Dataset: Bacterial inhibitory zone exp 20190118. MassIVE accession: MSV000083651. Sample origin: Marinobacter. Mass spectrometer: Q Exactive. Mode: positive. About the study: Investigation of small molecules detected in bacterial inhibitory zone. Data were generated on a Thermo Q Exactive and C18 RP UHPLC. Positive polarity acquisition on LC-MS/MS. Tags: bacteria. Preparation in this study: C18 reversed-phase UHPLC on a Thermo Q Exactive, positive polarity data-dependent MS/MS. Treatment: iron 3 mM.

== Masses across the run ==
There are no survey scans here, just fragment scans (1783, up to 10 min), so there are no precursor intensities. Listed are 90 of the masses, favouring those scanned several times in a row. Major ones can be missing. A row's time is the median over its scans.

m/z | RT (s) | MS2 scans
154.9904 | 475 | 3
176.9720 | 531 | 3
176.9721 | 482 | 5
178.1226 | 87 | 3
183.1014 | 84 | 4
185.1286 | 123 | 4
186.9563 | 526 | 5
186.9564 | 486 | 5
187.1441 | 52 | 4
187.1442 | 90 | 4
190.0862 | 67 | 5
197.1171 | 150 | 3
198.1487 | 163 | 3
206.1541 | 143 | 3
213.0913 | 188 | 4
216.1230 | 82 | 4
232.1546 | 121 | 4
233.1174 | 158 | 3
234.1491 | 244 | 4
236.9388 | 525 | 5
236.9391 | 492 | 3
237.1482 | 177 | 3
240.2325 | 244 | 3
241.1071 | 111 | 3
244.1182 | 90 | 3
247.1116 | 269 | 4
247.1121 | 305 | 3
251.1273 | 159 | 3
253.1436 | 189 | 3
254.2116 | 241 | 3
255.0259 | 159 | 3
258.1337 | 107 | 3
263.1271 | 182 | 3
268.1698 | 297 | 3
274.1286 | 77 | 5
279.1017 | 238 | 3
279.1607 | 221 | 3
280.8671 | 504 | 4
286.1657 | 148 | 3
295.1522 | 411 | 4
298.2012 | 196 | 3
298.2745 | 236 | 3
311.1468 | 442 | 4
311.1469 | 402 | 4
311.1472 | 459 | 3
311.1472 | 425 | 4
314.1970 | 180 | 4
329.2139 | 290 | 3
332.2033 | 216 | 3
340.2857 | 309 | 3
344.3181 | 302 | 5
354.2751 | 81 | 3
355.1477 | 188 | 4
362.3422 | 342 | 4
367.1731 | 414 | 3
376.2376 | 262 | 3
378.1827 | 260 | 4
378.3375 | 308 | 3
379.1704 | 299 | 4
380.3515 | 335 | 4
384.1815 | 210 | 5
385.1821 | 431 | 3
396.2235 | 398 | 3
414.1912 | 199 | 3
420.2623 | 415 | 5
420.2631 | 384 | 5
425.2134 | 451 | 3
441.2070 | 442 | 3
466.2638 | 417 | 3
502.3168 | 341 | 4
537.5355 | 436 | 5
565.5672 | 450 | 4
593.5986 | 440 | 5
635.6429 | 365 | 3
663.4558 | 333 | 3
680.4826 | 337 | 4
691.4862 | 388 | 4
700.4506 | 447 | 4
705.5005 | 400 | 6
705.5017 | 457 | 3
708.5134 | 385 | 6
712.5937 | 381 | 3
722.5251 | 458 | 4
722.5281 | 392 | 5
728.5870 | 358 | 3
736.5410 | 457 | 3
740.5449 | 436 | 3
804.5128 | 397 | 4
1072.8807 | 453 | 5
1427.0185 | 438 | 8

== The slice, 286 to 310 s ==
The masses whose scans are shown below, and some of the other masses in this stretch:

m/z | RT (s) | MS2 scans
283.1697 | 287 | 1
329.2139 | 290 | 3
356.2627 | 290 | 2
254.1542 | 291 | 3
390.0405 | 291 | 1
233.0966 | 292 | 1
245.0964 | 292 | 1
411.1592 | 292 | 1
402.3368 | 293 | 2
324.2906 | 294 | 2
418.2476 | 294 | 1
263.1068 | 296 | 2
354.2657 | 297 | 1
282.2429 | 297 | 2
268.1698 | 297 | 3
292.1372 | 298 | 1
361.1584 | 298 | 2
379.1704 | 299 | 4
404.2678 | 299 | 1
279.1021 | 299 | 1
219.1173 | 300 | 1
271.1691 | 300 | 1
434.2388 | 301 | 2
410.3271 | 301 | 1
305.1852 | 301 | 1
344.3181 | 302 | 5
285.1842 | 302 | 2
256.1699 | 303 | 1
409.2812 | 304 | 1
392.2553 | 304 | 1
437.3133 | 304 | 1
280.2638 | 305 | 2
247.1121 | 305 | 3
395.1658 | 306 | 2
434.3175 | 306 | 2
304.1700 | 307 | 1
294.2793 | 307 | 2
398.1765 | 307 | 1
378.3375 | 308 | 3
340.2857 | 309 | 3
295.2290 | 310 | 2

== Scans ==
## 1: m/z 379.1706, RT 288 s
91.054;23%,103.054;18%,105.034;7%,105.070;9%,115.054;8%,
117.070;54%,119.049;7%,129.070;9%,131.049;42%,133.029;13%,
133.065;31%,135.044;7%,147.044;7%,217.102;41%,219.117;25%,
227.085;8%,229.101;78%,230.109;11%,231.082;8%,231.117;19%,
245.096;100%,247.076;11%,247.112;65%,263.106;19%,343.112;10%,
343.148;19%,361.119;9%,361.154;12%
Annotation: Tentative composition C27H23O2+. Another ion of the same compound would help confirm this. Confidence 0.59.
Peak assignments: 343.148: C27H19+ | 263.106: C18H15O2+ | 247.112: C18H15O+ | 247.076: C17H11O2+ | 245.096: C18H13O+ | 231.117: C18H15+ | 231.082: C17H11O+ | 230.109: C18H14+• | 229.101: C18H13+ | 227.085: C18H11+ | 219.117: C17H15+ | 217.102: C17H13+ | 147.044: C9H7O2+ | 135.044: C8H7O2+ | 133.065: C9H9O+ | 133.029: C8H5O2+ | 131.049: C9H7O+ | 129.070: C10H9+ | 119.049: C8H7O+ | 117.070: C9H9+ | 115.054: C9H7+ | 105.070: C8H9+ | 105.034: C7H5O+ | 103.054: C8H7+ | 91.054: C7H7+

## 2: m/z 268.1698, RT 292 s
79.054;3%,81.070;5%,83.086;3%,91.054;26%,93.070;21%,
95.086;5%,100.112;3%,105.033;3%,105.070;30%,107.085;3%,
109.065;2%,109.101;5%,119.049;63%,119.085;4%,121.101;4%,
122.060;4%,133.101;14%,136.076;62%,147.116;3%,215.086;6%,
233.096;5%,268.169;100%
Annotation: Ion C18H22NO+, likely [M+H]+ of C18H21NO; structure open. Confidence 0.95.
Peak assignments: 268.169: C18H22NO+ (precursor) | 147.116: C11H15+ | 136.076: C8H10NO+ | 133.101: C10H13+ | 122.060: C7H8NO+ | 121.101: C9H13+ | 119.085: C9H11+ | 119.049: C8H7O+ | 109.101: C8H13+ | 107.085: C8H11+ | 105.070: C8H9+ | 105.033: C7H5O+ | 100.112: C6H14N+ | 95.086: C7H11+ | 93.070: C7H9+ | 91.054: C7H7+ | 83.086: C6H11+ | 81.070: C6H9+ | 79.054: C6H7+

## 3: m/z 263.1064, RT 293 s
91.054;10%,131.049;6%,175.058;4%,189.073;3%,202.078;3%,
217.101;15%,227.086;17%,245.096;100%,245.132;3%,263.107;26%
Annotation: Ion C18H15O2+, likely [M+H]+ of C18H14O2; structure open. Confidence 0.85.
Peak assignments: 263.107: C18H15O2+ (precursor) | 245.096: C18H13O+ | 227.086: C18H11+ | 217.101: C17H13+ | 131.049: C9H7O+ | 91.054: C7H7+

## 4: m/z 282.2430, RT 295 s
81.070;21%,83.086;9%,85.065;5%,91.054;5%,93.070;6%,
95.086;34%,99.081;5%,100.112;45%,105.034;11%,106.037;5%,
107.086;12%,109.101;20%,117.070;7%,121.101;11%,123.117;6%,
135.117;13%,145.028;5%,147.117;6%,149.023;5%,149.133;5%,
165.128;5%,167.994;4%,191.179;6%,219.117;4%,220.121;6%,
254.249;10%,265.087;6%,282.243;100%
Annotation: Ion formula C17H32NO2+; adduct and structure open. Confidence 1.00.
Peak assignments: 282.243: C17H32NO2+ (precursor) | 254.249: C16H32NO+ | 191.179: C14H23+ | 165.128: C11H17O+ | 149.133: C11H17+ | 147.117: C11H15+ | 135.117: C10H15+ | 123.117: C9H15+ | 121.101: C9H13+ | 117.070: C9H9+ | 109.101: C8H13+ | 107.086: C8H11+ | 105.034: C7H5O+ | 100.112: C6H14N+ | 99.081: C6H11O+ | 95.086: C7H11+ | 93.070: C7H9+ | 91.054: C7H7+ | 85.065: C5H9O+ | 83.086: C6H11+ | 81.070: C6H9+

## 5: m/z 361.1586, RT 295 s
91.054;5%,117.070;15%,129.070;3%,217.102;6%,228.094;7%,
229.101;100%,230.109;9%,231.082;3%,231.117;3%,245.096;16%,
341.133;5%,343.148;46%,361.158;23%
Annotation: Ion C27H21O+, likely [M+H]+ of C27H20O; structure open. Confidence 0.80.
Peak assignments: 361.158: C27H21O+ (precursor) | 343.148: C27H19+ | 245.096: C18H13O+ | 229.101: C18H13+ | 217.102: C17H13+ | 117.070: C9H9+ | 91.054: C7H7+

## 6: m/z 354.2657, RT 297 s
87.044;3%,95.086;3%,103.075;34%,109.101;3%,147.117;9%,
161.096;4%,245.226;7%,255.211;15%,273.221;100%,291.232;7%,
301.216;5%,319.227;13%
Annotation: Ion C20H36NO4+, likely [M+NH4]+ of C20H32O4; structure open. Confidence 0.95. Likely class: Prenol lipids.
Peak assignments: 319.227: C20H31O3+ | 301.216: C20H29O2+ | 291.232: C19H31O2+ | 273.221: C19H29O+ | 255.211: C19H27+ | 245.226: C18H29+ | 161.096: C11H13O+ | 147.117: C11H15+ | 103.075: C5H11O2+

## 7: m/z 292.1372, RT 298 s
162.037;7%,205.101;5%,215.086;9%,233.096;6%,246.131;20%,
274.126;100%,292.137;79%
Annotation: Ion C16H22NO2S+, likely [M+H]+ of C16H21NO2S; structure open. Confidence 0.99. Likely class: Benzothiazoles.
Peak assignments: 292.137: C16H22NO2S+ (precursor) | 274.126: C16H20NOS+ | 246.131: C15H20NS+ | 205.101: C16H13+ | 162.037: C9H8NS+
Candidates for C16H21NO2S [M+H]+, with the chance of each: 0.22 O=C(O)CCCCCCCCc1nc2ccccc2s1 (in silico) | 0.78 something else

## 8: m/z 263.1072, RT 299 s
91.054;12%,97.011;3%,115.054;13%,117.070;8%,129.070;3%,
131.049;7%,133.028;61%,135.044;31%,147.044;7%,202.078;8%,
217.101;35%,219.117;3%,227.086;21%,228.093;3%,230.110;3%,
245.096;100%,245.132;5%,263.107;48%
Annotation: Ion formula C18H15O2+; adduct and structure open. Confidence 1.00.
Peak assignments: 263.107: C18H15O2+ (precursor) | 245.096: C18H13O+ | 227.086: C18H11+ | 217.101: C17H13+ | 147.044: C9H7O2+ | 135.044: C8H7O2+ | 133.028: C8H5O2+ | 131.049: C9H7O+ | 117.070: C9H9+ | 115.054: C9H7+ | 91.054: C7H7+

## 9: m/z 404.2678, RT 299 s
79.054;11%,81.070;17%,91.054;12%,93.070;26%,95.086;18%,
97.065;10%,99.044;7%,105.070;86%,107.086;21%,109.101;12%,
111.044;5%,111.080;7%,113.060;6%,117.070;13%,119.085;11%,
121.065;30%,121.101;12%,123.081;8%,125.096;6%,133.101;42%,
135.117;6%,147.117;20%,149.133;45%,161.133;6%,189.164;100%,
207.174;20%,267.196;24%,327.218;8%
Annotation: Ion C20H38NO7+, likely [M+NH4]+ of C20H34O7; structure open. A better scan would help confirm this. Confidence 0.71.
Peak assignments: 327.218: C18H31O5+ | 267.196: C16H27O3+ | 207.174: C14H23O+ | 189.164: C14H21+ | 161.133: C12H17+ | 149.133: C11H17+ | 147.117: C11H15+ | 135.117: C10H15+ | 133.101: C10H13+ | 125.096: C8H13O+ | 121.101: C9H13+ | 121.065: C8H9O+ | 119.085: C9H11+ | 117.070: C9H9+ | 113.060: C6H9O2+ | 111.080: C7H11O+ | 111.044: C6H7O2+ | 109.101: C8H13+ | 107.086: C8H11+ | 105.070: C8H9+ | 99.044: C5H7O2+ | 97.065: C6H9O+ | 95.086: C7H11+ | 93.070: C7H9+ | 91.054: C7H7+ | 81.070: C6H9+ | 79.054: C6H7+

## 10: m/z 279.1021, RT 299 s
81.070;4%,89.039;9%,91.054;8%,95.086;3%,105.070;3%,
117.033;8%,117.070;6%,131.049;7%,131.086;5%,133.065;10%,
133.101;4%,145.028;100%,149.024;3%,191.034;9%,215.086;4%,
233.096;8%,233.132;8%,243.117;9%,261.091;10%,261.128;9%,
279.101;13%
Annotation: Ion formula C18H15O3+; adduct and structure open. Confidence 1.00.
Peak assignments: 279.101: C18H15O3+ (precursor) | 261.091: C18H13O2+ | 233.096: C17H13O+ | 215.086: C17H11+ | 145.028: C9H5O2+ | 133.065: C9H9O+ | 131.086: C10H11+ | 131.049: C9H7O+ | 117.070: C9H9+ | 117.033: C8H5O+ | 91.054: C7H7+ | 89.039: C7H5+

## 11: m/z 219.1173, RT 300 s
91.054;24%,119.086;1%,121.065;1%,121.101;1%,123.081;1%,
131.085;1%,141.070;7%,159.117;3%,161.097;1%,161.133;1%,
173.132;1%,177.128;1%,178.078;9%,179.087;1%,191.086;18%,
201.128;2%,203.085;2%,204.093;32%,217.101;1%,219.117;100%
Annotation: Tentative composition C17H15+. Confidence 0.51.
Peak assignments: 219.117: C17H15+ (precursor) | 204.093: C16H12+• | 203.085: C16H11+ | 191.086: C15H11+ | 178.078: C14H10+• | 141.070: C11H9+ | 91.054: C7H7+
Candidates for C17H16O [M+H-H2O]+, with the chance of each: 0.16 OCC12CCC(c3ccccc31)c1ccccc12 | 0.04 2-benzhydrylidenecyclobutan-1-ol, OC1CCC1=C(c1ccccc1)c1ccccc1 | 0.03 OCC1CC2c3ccccc3C1c1ccccc12 | 0.77 something else

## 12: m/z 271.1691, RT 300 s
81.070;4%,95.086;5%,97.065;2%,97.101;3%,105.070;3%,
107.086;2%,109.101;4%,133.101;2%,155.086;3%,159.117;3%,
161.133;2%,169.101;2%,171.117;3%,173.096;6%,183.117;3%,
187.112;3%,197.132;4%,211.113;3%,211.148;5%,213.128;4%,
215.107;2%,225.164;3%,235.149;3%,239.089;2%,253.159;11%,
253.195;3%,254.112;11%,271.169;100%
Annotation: Ion formula C18H23O2+; adduct and structure open. A better scan would help confirm this. Confidence 0.90.
Peak assignments: 271.169: C18H23O2+ (precursor) | 253.159: C18H21O+ | 235.149: C18H19+ | 225.164: C17H21+ | 215.107: C14H15O2+ | 213.128: C15H17O+ | 211.148: C16H19+ | 211.113: C15H15O+ | 197.132: C15H17+ | 187.112: C13H15O+ | 183.117: C14H15+ | 173.096: C12H13O+ | 171.117: C13H15+ | 169.101: C13H13+ | 161.133: C12H17+ | 159.117: C12H15+ | 155.086: C12H11+ | 133.101: C10H13+ | 109.101: C8H13+ | 107.086: C8H11+ | 105.070: C8H9+ | 97.101: C7H13+ | 97.065: C6H9O+ | 95.086: C7H11+ | 81.070: C6H9+

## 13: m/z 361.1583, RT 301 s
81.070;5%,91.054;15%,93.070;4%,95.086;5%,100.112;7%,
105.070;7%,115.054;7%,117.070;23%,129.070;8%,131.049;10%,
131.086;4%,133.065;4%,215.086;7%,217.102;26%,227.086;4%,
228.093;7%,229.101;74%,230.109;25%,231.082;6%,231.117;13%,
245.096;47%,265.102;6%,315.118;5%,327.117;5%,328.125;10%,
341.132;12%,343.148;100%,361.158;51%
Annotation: Ion C27H21O+, likely [M+H]+ of C27H20O; structure open. Confidence 0.80.
Peak assignments: 361.158: C27H21O+ (precursor) | 343.148: C27H19+ | 328.125: C26H16+• | 327.117: C26H15+ | 315.118: C25H15+ | 265.102: C21H13+ | 245.096: C18H13O+ | 231.117: C18H15+ | 231.082: C17H11O+ | 230.109: C18H14+• | 229.101: C18H13+ | 217.102: C17H13+ | 215.086: C17H11+ | 133.065: C9H9O+ | 131.086: C10H11+ | 131.049: C9H7O+ | 129.070: C10H9+ | 117.070: C9H9+ | 115.054: C9H7+ | 105.070: C8H9+ | 95.086: C7H11+ | 91.054: C7H7+ | 81.070: C6H9+

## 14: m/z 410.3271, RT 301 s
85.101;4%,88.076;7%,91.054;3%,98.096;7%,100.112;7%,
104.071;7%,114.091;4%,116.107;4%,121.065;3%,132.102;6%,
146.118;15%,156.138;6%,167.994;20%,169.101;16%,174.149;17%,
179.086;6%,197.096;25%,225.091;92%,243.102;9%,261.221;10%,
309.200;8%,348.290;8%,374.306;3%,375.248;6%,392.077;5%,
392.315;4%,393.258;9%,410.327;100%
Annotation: Tentative composition C24H44NO4+.

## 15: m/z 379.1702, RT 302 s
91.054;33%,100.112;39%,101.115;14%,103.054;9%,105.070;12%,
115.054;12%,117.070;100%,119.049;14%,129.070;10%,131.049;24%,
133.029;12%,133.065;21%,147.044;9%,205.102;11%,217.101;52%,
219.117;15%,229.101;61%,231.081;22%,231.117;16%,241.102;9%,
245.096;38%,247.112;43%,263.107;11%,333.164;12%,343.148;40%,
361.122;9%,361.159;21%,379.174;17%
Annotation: Tentative composition C27H23O2+. Another ion of the same compound would help confirm this. Confidence 0.75.
Peak assignments: 379.174: C27H23O2+ (precursor) | 361.159: C27H21O+ | 343.148: C27H19+ | 333.164: C26H21+ | 263.107: C18H15O2+ | 247.112: C18H15O+ | 245.096: C18H13O+ | 241.102: C19H13+ | 231.117: C18H15+ | 231.081: C17H11O+ | 229.101: C18H13+ | 219.117: C17H15+ | 217.101: C17H13+ | 205.102: C16H13+ | 147.044: C9H7O2+ | 133.065: C9H9O+ | 133.029: C8H5O2+ | 131.049: C9H7O+ | 129.070: C10H9+ | 119.049: C8H7O+ | 117.070: C9H9+ | 115.054: C9H7+ | 105.070: C8H9+ | 103.054: C8H7+ | 91.054: C7H7+

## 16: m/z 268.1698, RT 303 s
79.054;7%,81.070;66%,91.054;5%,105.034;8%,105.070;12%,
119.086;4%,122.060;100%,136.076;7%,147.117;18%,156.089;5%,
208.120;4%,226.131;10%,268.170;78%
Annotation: Ion C18H22NO+, likely [M+H]+ of C18H21NO; structure open. Confidence 0.87.
Peak assignments: 268.170: C18H22NO+ (precursor) | 147.117: C11H15+ | 136.076: C8H10NO+ | 122.060: C7H8NO+ | 105.070: C8H9+ | 105.034: C7H5O+ | 91.054: C7H7+ | 81.070: C6H9+ | 79.054: C6H7+

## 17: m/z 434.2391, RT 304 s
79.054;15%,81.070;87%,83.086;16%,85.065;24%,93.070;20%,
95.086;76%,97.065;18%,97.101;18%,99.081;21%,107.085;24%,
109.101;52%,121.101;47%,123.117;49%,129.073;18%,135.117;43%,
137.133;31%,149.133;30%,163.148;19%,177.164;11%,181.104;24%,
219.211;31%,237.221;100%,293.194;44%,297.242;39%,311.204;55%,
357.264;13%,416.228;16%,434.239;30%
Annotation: Ion C21H40NO4S2+, likely [M+H]+ of C21H39NO4S2; structure open. Confidence 0.83.
Peak assignments: 434.239: C21H40NO4S2+ (precursor) | 416.228: C21H38NO3S2+ | 311.204: C18H31O2S+ | 297.242: C18H33O3+ | 293.194: C18H29OS+ | 237.221: C16H29O+ | 219.211: C16H27+ | 181.104: C11H17S+ | 177.164: C13H21+ | 163.148: C12H19+ | 149.133: C11H17+ | 137.133: C10H17+ | 135.117: C10H15+ | 129.073: C7H13S+ | 123.117: C9H15+ | 121.101: C9H13+ | 109.101: C8H13+ | 107.085: C8H11+ | 99.081: C6H11O+ | 97.101: C7H13+ | 97.065: C6H9O+ | 95.086: C7H11+ | 93.070: C7H9+ | 85.065: C5H9O+ | 83.086: C6H11+ | 81.070: C6H9+ | 79.054: C6H7+

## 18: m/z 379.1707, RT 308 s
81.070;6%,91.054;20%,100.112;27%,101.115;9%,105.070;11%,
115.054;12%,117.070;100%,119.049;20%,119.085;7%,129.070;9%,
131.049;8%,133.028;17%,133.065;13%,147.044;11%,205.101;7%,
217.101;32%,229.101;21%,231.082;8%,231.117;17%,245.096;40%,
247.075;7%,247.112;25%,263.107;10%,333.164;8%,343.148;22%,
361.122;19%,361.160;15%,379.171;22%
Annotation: Tentative composition C27H23O2+. Another ion of the same compound would help confirm this. Confidence 0.56.
Peak assignments: 379.171: C27H23O2+ (precursor) | 361.160: C27H21O+ | 343.148: C27H19+ | 333.164: C26H21+ | 263.107: C18H15O2+ | 247.112: C18H15O+ | 247.075: C17H11O2+ | 245.096: C18H13O+ | 231.117: C18H15+ | 231.082: C17H11O+ | 229.101: C18H13+ | 217.101: C17H13+ | 205.101: C16H13+ | 147.044: C9H7O2+ | 133.065: C9H9O+ | 133.028: C8H5O2+ | 131.049: C9H7O+ | 129.070: C10H9+ | 119.085: C9H11+ | 119.049: C8H7O+ | 117.070: C9H9+ | 115.054: C9H7+ | 105.070: C8H9+ | 91.054: C7H7+ | 81.070: C6H9+

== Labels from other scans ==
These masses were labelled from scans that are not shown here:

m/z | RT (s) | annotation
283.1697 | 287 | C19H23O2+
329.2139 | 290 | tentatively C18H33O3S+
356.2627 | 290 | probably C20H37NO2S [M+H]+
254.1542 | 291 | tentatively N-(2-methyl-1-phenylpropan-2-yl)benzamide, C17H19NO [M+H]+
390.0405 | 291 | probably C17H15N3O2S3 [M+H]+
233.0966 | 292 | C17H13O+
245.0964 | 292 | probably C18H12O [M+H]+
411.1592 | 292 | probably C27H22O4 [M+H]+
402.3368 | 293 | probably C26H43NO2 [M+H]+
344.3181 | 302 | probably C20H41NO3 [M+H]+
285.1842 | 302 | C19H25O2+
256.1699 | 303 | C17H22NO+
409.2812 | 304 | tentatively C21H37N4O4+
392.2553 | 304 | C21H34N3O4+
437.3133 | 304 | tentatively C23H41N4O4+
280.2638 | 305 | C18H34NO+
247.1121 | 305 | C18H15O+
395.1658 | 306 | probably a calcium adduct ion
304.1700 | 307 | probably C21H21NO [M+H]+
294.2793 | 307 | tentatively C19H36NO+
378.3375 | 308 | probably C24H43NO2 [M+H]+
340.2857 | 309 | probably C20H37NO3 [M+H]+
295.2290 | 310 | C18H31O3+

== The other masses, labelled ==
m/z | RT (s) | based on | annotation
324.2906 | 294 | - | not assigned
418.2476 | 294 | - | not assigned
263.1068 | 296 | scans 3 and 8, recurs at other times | probably C18H14O2 [M+H]+ (perhaps background, or a peak's tail)
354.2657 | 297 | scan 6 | probably C20H32O4 [M+NH4]+
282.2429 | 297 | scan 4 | C17H32NO2+
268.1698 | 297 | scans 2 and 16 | probably C18H21NO [M+H]+
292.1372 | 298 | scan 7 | probably C16H21NO2S [M+H]+
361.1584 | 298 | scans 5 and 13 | probably C27H20O [M+H]+
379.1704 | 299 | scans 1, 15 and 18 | tentatively C27H23O2+
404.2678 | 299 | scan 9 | probably C20H34O7 [M+NH4]+
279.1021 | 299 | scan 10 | C18H15O3+
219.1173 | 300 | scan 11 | tentatively C17H15+
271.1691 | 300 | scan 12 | probably C18H23O2+
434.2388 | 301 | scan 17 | probably C21H39NO4S2 [M+H]+
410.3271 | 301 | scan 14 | tentatively C24H44NO4+
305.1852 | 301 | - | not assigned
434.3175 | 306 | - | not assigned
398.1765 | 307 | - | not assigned